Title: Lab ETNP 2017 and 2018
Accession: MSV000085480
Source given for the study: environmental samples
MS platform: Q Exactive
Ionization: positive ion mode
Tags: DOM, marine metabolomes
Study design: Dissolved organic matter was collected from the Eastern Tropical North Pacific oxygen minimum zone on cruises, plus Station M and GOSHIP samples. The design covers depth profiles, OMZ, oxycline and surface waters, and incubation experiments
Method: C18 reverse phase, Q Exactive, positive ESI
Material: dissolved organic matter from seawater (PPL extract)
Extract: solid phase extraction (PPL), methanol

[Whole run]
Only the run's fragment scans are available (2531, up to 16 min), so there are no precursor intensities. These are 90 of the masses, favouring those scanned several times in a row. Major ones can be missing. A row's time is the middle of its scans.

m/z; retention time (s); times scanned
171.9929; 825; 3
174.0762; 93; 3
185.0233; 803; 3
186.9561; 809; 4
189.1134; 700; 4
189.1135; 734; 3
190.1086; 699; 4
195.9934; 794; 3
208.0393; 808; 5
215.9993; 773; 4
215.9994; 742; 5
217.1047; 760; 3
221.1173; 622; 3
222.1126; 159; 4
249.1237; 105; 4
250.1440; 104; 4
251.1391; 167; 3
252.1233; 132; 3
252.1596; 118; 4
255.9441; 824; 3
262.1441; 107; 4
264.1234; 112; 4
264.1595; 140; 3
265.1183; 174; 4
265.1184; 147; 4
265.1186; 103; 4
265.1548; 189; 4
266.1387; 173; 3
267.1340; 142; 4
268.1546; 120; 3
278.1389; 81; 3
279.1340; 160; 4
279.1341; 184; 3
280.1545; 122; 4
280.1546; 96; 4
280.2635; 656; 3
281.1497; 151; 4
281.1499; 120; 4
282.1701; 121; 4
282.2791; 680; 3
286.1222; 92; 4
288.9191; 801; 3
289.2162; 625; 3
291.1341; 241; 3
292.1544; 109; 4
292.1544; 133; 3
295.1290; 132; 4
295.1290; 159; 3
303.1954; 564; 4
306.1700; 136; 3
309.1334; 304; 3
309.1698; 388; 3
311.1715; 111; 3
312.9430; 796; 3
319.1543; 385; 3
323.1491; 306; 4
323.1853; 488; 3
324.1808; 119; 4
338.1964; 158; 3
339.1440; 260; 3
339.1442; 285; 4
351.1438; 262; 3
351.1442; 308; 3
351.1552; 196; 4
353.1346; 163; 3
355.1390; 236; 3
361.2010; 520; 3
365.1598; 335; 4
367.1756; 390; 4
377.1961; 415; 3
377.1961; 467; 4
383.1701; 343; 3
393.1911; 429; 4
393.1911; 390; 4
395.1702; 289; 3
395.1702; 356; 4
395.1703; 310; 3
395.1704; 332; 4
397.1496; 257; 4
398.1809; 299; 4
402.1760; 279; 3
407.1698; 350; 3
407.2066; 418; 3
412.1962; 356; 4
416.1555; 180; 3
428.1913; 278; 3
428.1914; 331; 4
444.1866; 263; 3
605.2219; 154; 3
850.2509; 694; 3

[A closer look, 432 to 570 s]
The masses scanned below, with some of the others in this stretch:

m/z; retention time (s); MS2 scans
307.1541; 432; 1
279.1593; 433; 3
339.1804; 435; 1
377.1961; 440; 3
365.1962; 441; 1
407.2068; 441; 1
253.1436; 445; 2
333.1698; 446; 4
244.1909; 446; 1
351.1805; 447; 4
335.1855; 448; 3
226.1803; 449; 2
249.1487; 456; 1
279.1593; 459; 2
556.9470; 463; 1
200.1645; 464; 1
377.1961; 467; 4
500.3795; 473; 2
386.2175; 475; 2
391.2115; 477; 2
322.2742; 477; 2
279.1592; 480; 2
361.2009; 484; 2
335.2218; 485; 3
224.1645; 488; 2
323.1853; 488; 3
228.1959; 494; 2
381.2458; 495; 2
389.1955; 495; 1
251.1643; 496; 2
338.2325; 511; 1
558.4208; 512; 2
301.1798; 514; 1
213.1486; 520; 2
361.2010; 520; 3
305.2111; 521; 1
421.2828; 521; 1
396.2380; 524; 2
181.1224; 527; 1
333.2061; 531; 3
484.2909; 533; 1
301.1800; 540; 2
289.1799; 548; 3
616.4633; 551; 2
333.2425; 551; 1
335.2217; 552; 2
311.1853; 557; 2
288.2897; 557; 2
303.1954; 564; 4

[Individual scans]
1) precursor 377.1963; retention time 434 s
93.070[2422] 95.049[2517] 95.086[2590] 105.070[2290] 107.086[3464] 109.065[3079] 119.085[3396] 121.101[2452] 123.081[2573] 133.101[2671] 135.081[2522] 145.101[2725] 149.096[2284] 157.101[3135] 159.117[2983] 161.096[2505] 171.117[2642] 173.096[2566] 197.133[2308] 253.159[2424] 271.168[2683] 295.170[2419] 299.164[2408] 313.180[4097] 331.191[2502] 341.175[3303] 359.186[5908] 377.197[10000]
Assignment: Likely formula C21H28O6 ([M+H]+, ion C21H29O6+).
Annotated peaks: 377.197: precursor; 359.186: C21H27O5+; 341.175: C21H25O4+; 331.191: C20H27O4+; 313.180: C20H25O3+; 299.164: C19H23O3+; 295.170: C20H23O2+; 271.168: C18H23O2+; 253.159: C18H21O+; 197.133: C15H17+; 173.096: C12H13O+; 171.117: C13H15+; 161.096: C11H13O+; 159.117: C12H15+; 157.101: C12H13+; 149.096: C10H13O+; 119.085: C9H11+; 109.065: C7H9O+; 107.086: C8H11+; 105.070: C8H9+; 95.086: C7H11+; 95.049: C6H7O+; 93.070: C7H9+

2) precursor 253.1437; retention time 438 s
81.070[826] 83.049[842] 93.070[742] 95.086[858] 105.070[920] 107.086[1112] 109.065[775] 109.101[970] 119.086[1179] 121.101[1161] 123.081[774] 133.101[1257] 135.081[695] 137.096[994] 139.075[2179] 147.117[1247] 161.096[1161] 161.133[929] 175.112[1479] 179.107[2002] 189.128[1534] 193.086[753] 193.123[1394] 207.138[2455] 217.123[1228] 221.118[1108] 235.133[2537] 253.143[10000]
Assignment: Level 3: related to the [M+H-H2O]+ ion of artemisinin, CC1CCC2C(C)C(=O)OC3OC4(C)CCC1C32OO4, with -C (-12.0000 Da). Ion formula C14H21O4+. Treat the relationship as a lead only.
Annotated peaks: 253.143: precursor; 235.133: C14H19O3+; 217.123: C14H17O2+; 207.138: C13H19O2+; 193.123: C12H17O2+; 189.128: C13H17O+; 179.107: C11H15O2+; 175.112: C12H15O+; 161.133: C12H17+; 161.096: C11H13O+; 147.117: C11H15+; 139.075: C8H11O2+; 137.096: C9H13O+; 119.086: C9H11+; 109.101: C8H13+; 109.065: C7H9O+; 107.086: C8H11+; 105.070: C8H9+; 95.086: C7H11+; 93.070: C7H9+; 83.049: C5H7O+; 81.070: C6H9+

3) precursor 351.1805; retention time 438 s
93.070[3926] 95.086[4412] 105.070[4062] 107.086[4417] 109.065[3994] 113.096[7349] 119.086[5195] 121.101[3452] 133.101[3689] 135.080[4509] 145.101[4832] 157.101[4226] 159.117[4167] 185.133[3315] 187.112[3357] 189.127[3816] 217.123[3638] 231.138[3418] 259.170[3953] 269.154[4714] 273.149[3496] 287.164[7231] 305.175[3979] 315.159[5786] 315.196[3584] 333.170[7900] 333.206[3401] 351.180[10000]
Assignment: Likely formula C19H26O6 ([M+H]+, ion C19H27O6+).
Annotated peaks: 351.180: precursor; 333.170: C19H25O5+; 315.159: C19H23O4+; 305.175: C18H25O4+; 287.164: C18H23O3+; 273.149: C17H21O3+; 269.154: C18H21O2+; 259.170: C17H23O2+; 231.138: C15H19O2+; 217.123: C14H17O2+; 189.127: C13H17O+; 187.112: C13H15O+; 185.133: C14H17+; 159.117: C12H15+; 157.101: C12H13+; 119.086: C9H11+; 113.096: C7H13O+; 109.065: C7H9O+; 107.086: C8H11+; 105.070: C8H9+; 95.086: C7H11+; 93.070: C7H9+

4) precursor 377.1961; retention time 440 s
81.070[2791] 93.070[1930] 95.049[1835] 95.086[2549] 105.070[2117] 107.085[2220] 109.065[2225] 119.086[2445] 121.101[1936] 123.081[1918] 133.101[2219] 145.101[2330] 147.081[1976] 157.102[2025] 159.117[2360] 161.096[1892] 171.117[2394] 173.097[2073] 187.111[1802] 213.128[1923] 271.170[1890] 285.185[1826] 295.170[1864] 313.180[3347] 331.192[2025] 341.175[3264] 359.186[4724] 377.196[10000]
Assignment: Composition C21H29O6+; not identified further. Likely class: Prenol lipids.
Annotated peaks: 377.196: precursor; 359.186: C21H27O5+; 341.175: C21H25O4+; 313.180: C20H25O3+; 295.170: C20H23O2+; 285.185: C19H25O2+; 271.170: C18H23O2+; 213.128: C15H17O+; 187.111: C13H15O+; 173.097: C12H13O+; 171.117: C13H15+; 161.096: C11H13O+; 159.117: C12H15+; 157.102: C12H13+; 147.081: C10H11O+; 119.086: C9H11+; 109.065: C7H9O+; 107.085: C8H11+; 105.070: C8H9+; 95.086: C7H11+; 95.049: C6H7O+; 93.070: C7H9+; 81.070: C6H9+

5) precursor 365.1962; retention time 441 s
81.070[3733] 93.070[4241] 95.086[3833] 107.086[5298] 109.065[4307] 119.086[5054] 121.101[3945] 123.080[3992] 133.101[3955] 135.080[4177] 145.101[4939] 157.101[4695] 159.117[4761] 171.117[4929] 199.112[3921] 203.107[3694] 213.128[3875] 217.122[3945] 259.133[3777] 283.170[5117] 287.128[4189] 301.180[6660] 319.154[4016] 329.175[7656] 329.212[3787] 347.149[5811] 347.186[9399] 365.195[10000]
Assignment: Likely formula C20H28O6 ([M+H]+, ion C20H29O6+).
Annotated peaks: 365.195: precursor; 347.186: C20H27O5+; 329.175: C20H25O4+; 319.154: C18H23O5+; 301.180: C19H25O3+; 287.128: C17H19O4+; 283.170: C19H23O2+; 259.133: C16H19O3+; 217.122: C14H17O2+; 213.128: C15H17O+; 203.107: C13H15O2+; 199.112: C14H15O+; 171.117: C13H15+; 159.117: C12H15+; 157.101: C12H13+; 119.086: C9H11+; 109.065: C7H9O+; 107.086: C8H11+; 95.086: C7H11+; 93.070: C7H9+; 81.070: C6H9+

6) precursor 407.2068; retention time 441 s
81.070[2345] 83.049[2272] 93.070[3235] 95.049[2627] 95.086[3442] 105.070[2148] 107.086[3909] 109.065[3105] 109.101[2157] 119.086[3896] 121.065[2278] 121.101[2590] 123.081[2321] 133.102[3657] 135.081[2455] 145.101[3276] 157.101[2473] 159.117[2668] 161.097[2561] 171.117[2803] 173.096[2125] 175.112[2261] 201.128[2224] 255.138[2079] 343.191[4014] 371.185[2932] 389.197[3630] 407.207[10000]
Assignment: Likely formula C22H30O7 ([M+H]+, ion C22H31O7+).
Annotated peaks: 407.207: precursor; 389.197: C22H29O6+; 371.185: C22H27O5+; 343.191: C21H27O4+; 255.138: C17H19O2+; 201.128: C14H17O+; 175.112: C12H15O+; 173.096: C12H13O+; 171.117: C13H15+; 161.097: C11H13O+; 159.117: C12H15+; 157.101: C12H13+; 121.065: C8H9O+; 119.086: C9H11+; 109.101: C8H13+; 109.065: C7H9O+; 107.086: C8H11+; 105.070: C8H9+; 95.086: C7H11+; 95.049: C6H7O+; 93.070: C7H9+; 83.049: C5H7O+; 81.070: C6H9+

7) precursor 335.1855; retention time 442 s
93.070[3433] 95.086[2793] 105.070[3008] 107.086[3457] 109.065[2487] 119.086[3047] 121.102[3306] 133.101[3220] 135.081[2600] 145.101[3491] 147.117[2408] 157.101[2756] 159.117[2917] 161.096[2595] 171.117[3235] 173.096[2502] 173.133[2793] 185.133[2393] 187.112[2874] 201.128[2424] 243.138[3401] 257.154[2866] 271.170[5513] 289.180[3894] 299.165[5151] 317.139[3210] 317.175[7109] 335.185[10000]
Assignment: Composition C19H27O5+; not identified further.
Annotated peaks: 335.185: precursor; 317.175: C19H25O4+; 299.165: C19H23O3+; 289.180: C18H25O3+; 271.170: C18H23O2+; 257.154: C17H21O2+; 243.138: C16H19O2+; 201.128: C14H17O+; 187.112: C13H15O+; 185.133: C14H17+; 173.133: C13H17+; 173.096: C12H13O+; 171.117: C13H15+; 161.096: C11H13O+; 159.117: C12H15+; 157.101: C12H13+; 147.117: C11H15+; 119.086: C9H11+; 109.065: C7H9O+; 107.086: C8H11+; 105.070: C8H9+; 95.086: C7H11+; 93.070: C7H9+

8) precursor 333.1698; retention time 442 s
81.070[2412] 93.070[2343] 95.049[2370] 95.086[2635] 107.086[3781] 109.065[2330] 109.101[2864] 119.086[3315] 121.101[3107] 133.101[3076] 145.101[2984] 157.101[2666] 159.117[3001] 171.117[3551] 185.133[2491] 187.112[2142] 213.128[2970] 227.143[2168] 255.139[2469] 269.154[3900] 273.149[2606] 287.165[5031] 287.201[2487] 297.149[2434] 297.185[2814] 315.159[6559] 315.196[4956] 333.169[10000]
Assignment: Composition C19H25O5+; not identified further.
Annotated peaks: 333.169: precursor; 315.159: C19H23O4+; 297.149: C19H21O3+; 287.165: C18H23O3+; 273.149: C17H21O3+; 269.154: C18H21O2+; 255.139: C17H19O2+; 227.143: C16H19O+; 213.128: C15H17O+; 187.112: C13H15O+; 185.133: C14H17+; 171.117: C13H15+; 159.117: C12H15+; 157.101: C12H13+; 119.086: C9H11+; 109.101: C8H13+; 109.065: C7H9O+; 107.086: C8H11+; 95.086: C7H11+; 95.049: C6H7O+; 93.070: C7H9+; 81.070: C6H9+

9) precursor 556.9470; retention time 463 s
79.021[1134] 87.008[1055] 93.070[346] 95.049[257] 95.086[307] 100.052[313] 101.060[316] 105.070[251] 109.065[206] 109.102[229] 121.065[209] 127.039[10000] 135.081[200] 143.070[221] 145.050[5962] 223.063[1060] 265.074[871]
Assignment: Fragments with one fitting formula: 145.050 C6H9O4+, 127.039 C6H7O3+, 87.008 C3H3O3+. No formula scored well. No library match.

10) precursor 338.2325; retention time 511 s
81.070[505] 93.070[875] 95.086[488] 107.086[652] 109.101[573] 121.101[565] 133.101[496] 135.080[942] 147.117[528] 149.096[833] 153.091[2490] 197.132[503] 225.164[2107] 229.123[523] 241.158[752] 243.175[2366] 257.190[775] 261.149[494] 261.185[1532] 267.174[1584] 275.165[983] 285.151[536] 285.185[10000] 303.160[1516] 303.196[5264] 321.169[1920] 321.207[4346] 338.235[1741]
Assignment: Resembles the [M+NH4]+ spectrum of Isolactarorufin (CC1(C)CC2C(C1)C(C)(O)C13CC1(COC3=O)C2O, m/z 284.1856); the precursor differs by +C4H6. Likely C19H28O4, observed as [M+NH4]+. The formula is firmer than the structure.
Annotated peaks: 338.235: precursor; 321.207: C19H29O4+; 303.196: C19H27O3+; 285.185: C19H25O2+; 267.174: C19H23O+; 257.190: C18H25O+; 243.175: C17H23O+; 225.164: C17H21+; 149.096: C10H13O+; 147.117: C11H15+; 109.101: C8H13+; 107.086: C8H11+; 95.086: C7H11+; 93.070: C7H9+; 81.070: C6H9+

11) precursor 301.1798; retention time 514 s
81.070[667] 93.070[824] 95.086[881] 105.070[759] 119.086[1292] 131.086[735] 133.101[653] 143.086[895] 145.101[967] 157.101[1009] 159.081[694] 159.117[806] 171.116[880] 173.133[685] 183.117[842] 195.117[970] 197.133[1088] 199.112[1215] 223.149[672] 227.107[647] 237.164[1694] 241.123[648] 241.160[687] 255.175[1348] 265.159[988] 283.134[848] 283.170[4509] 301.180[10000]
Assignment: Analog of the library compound (CC1=CC(=O)CC2C1CCC(C)C21COC(c2ccoc2)C1=O); mass difference -13.9793, +H2 -O. That gives C19H24O3 ([M+H]+). The scaffold is a hypothesis.
Annotated peaks: 301.180: precursor; 283.170: C19H23O2+; 255.175: C18H23O+; 241.160: C17H21O+; 237.164: C18H21+; 227.107: C15H15O2+; 223.149: C17H19+; 199.112: C14H15O+; 197.133: C15H17+; 195.117: C15H15+; 183.117: C14H15+; 173.133: C13H17+; 171.116: C13H15+; 159.117: C12H15+; 159.081: C11H11O+; 157.101: C12H13+; 143.086: C11H11+; 131.086: C10H11+; 119.086: C9H11+; 105.070: C8H9+; 95.086: C7H11+; 93.070: C7H9+; 81.070: C6H9+

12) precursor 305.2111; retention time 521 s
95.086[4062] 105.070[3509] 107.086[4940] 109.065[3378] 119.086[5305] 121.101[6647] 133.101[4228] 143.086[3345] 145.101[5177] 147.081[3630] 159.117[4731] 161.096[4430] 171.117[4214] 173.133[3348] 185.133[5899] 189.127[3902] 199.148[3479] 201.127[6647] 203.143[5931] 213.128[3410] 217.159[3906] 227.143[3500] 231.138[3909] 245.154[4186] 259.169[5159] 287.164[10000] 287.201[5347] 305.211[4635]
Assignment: Composition C19H29O3+; not identified further.
Annotated peaks: 305.211: precursor; 287.201: C19H27O2+; 259.169: C17H23O2+; 245.154: C16H21O2+; 231.138: C15H19O2+; 227.143: C16H19O+; 217.159: C15H21O+; 203.143: C14H19O+; 201.127: C14H17O+; 199.148: C15H19+; 189.127: C13H17O+; 185.133: C14H17+; 173.133: C13H17+; 171.117: C13H15+; 161.096: C11H13O+; 159.117: C12H15+; 147.081: C10H11O+; 143.086: C11H11+; 119.086: C9H11+; 109.065: C7H9O+; 107.086: C8H11+; 105.070: C8H9+; 95.086: C7H11+

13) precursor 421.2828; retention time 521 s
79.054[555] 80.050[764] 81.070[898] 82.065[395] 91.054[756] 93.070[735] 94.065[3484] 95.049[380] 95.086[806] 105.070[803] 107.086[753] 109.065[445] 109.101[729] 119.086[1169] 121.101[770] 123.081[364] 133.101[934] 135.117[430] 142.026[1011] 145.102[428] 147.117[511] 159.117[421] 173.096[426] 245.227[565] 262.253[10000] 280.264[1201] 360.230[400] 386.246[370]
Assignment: Likely formula C20H41N2O5P ([M+H]+, ion C20H42N2O5P+). Likely class: Organic phosphoric acids and derivatives.
Annotated peaks: 360.230: C18H35NO4P+; 280.264: C18H34NO+; 262.253: C18H32N+; 245.227: C18H29+; 173.096: C12H13O+; 159.117: C12H15+; 147.117: C11H15+; 142.026: C2H9NO4P+; 135.117: C10H15+; 119.086: C9H11+; 109.101: C8H13+; 109.065: C7H9O+; 107.086: C8H11+; 105.070: C8H9+; 95.086: C7H11+; 94.065: C6H8N+; 93.070: C7H9+; 91.054: C7H7+; 81.070: C6H9+; 80.050: C5H6N+; 79.054: C6H7+
Ranked candidates for C20H41N2O5P [M+H]+: CCCCCCCCCC=CCCC=CC(O)C(N)COP(=O)(O)OCCN (in silico), p=0.16; something else, p=0.84

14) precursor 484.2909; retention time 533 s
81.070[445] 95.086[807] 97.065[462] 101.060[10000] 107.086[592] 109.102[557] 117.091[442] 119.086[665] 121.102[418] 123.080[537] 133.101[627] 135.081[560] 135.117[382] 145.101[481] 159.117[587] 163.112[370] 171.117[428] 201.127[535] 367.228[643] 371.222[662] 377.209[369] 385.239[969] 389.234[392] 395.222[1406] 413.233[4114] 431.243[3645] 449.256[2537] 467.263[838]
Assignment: Likely formula C25H38O8 ([M+NH4]+, ion C25H42NO8+).
Annotated peaks: 467.263: C25H39O8+; 431.243: C25H35O6+; 413.233: C25H33O5+; 395.222: C25H31O4+; 371.222: C23H31O4+; 367.228: C24H31O3+; 201.127: C14H17O+; 171.117: C13H15+; 159.117: C12H15+; 119.086: C9H11+; 117.091: C6H13O2+; 109.102: C8H13+; 107.086: C8H11+; 101.060: C5H9O2+; 97.065: C6H9O+; 95.086: C7H11+; 81.070: C6H9+

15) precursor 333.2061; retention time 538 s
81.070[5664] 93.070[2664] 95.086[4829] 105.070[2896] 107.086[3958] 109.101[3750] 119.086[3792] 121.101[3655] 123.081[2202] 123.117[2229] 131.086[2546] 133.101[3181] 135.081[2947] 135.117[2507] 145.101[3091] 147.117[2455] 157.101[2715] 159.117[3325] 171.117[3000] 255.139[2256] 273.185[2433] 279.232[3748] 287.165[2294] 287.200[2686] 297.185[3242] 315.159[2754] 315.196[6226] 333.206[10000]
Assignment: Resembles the [M+H-2H2O]+ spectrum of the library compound (CC1CCC2(CO)C(C(=O)O)=CCCC2C1(C)CCC(CO)CCO, m/z 319.2268); the precursor differs by +O -H2. That gives C20H29O4+. The scaffold is a hypothesis.
Annotated peaks: 333.206: precursor; 315.196: C20H27O3+; 297.185: C20H25O2+; 287.200: C19H27O2+; 171.117: C13H15+; 159.117: C12H15+; 157.101: C12H13+; 147.117: C11H15+; 135.117: C10H15+; 131.086: C10H11+; 123.117: C9H15+; 119.086: C9H11+; 109.101: C8H13+; 107.086: C8H11+; 105.070: C8H9+; 95.086: C7H11+; 93.070: C7H9+; 81.070: C6H9+

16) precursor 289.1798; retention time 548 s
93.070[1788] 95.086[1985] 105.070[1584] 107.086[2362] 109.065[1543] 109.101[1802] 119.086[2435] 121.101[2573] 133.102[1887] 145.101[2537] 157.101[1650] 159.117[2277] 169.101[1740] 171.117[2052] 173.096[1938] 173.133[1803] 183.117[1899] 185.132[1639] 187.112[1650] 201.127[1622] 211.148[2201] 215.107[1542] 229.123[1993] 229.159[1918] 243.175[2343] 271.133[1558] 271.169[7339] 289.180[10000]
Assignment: Level 3: related to the [M+H]+ ion of 3,8,12,16-tetramethyl-7,18-dioxatricyclo[13.3.0.06,8]octadeca-2,11,15-trien-17-one, CC1=CCCC2(C)OC2CCC(C)=CC2OC(=O)C(C)=C2CC1, with -C2H4 (-28.0313 Da). Ion C18H25O3+, neutral C18H24O3. The scaffold is a hypothesis.
Annotated peaks: 289.180: precursor; 271.169: C18H23O2+; 243.175: C17H23O+; 229.159: C16H21O+; 211.148: C16H19+; 201.127: C14H17O+; 185.132: C14H17+; 183.117: C14H15+; 173.133: C13H17+; 173.096: C12H13O+; 171.117: C13H15+; 169.101: C13H13+; 159.117: C12H15+; 157.101: C12H13+; 119.086: C9H11+; 109.101: C8H13+; 107.086: C8H11+; 105.070: C8H9+; 95.086: C7H11+; 93.070: C7H9+

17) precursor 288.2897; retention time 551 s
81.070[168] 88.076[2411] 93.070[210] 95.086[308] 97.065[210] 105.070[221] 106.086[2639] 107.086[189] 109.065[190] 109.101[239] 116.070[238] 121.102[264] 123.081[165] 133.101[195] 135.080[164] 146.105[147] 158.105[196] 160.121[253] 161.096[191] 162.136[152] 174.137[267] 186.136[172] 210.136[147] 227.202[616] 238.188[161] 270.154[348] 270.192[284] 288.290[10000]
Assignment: Composition C17H38NO2+; not identified further.
Annotated peaks: 288.290: precursor; 109.101: C8H13+; 107.086: C8H11+; 106.086: C4H12NO2+; 97.065: C6H9O+; 95.086: C7H11+; 93.070: C7H9+; 88.076: C4H10NO+; 81.070: C6H9+

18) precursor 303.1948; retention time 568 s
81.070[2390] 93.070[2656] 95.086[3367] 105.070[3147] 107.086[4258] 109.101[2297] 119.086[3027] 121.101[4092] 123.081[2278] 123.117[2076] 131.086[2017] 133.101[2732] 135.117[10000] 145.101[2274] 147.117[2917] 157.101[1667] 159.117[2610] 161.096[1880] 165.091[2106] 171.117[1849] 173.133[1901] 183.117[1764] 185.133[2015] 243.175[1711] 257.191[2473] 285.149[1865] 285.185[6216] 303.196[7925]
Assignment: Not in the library, but it fragments like parthenolide (C=C1C(=O)OC2C1CCC(C)=CCCC1(C)OC21) offset by +54.0470 = +C4H6. So [M+H]+ of C19H26O3. The link is tentative.
Annotated peaks: 303.196: precursor; 285.185: C19H25O2+; 257.191: C18H25O+; 243.175: C17H23O+; 185.133: C14H17+; 183.117: C14H15+; 173.133: C13H17+; 171.117: C13H15+; 161.096: C11H13O+; 159.117: C12H15+; 157.101: C12H13+; 147.117: C11H15+; 135.117: C10H15+; 131.086: C10H11+; 123.117: C9H15+; 119.086: C9H11+; 109.101: C8H13+; 107.086: C8H11+; 105.070: C8H9+; 95.086: C7H11+; 93.070: C7H9+; 81.070: C6H9+

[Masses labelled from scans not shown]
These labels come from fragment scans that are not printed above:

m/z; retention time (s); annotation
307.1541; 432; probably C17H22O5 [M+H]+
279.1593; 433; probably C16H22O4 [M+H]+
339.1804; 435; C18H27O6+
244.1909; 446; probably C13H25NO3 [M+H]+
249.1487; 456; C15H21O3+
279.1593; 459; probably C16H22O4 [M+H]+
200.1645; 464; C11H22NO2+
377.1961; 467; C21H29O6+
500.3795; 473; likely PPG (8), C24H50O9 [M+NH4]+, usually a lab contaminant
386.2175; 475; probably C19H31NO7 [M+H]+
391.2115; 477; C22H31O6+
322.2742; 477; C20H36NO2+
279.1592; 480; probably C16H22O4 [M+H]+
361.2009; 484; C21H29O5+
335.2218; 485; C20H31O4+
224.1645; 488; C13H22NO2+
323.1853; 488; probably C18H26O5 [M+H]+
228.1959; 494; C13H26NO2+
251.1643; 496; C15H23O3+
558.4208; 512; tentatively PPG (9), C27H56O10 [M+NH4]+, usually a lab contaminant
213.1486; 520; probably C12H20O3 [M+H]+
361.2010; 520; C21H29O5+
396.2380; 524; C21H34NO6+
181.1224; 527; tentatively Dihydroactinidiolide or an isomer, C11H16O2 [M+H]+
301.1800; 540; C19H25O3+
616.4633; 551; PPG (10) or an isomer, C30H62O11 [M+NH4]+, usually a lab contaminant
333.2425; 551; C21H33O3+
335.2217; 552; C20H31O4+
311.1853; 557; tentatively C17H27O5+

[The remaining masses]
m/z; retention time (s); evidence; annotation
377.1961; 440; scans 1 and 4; probably C21H28O6 [M+H]+
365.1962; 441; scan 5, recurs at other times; probably C20H28O6 [M+H]+ (perhaps background, or a peak's tail)
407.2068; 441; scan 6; probably C22H30O7 [M+H]+
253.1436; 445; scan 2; C14H21O4+
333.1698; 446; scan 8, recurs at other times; C19H25O5+ (perhaps background, or a peak's tail)
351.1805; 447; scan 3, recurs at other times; probably C19H26O6 [M+H]+ (perhaps background, or a peak's tail)
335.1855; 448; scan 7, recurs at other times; C19H27O5+ (perhaps background, or a peak's tail)
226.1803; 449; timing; probably [M+H-H2O]+ of the molecule that gives 244.1909 (C13H25NO3)
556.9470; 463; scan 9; not assigned
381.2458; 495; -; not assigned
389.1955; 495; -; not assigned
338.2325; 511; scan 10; probably C19H28O4 [M+NH4]+
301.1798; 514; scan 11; probably C19H24O3 [M+H]+
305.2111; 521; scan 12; C19H29O3+
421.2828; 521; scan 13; probably C20H41N2O5P [M+H]+
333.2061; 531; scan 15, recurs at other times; C20H29O4+ (perhaps background, or a peak's tail)
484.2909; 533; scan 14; probably C25H38O8 [M+NH4]+
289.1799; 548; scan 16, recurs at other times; probably C18H24O3 [M+H]+ (perhaps background, or a peak's tail)
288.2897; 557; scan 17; C17H38NO2+
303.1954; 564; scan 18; probably C19H26O3 [M+H]+

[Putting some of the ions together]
- At 446 s, 2 masses probably come from one molecule, C13H25NO3: 244.1909 [M+H]+ and 226.1803 [M+H-H2O]+.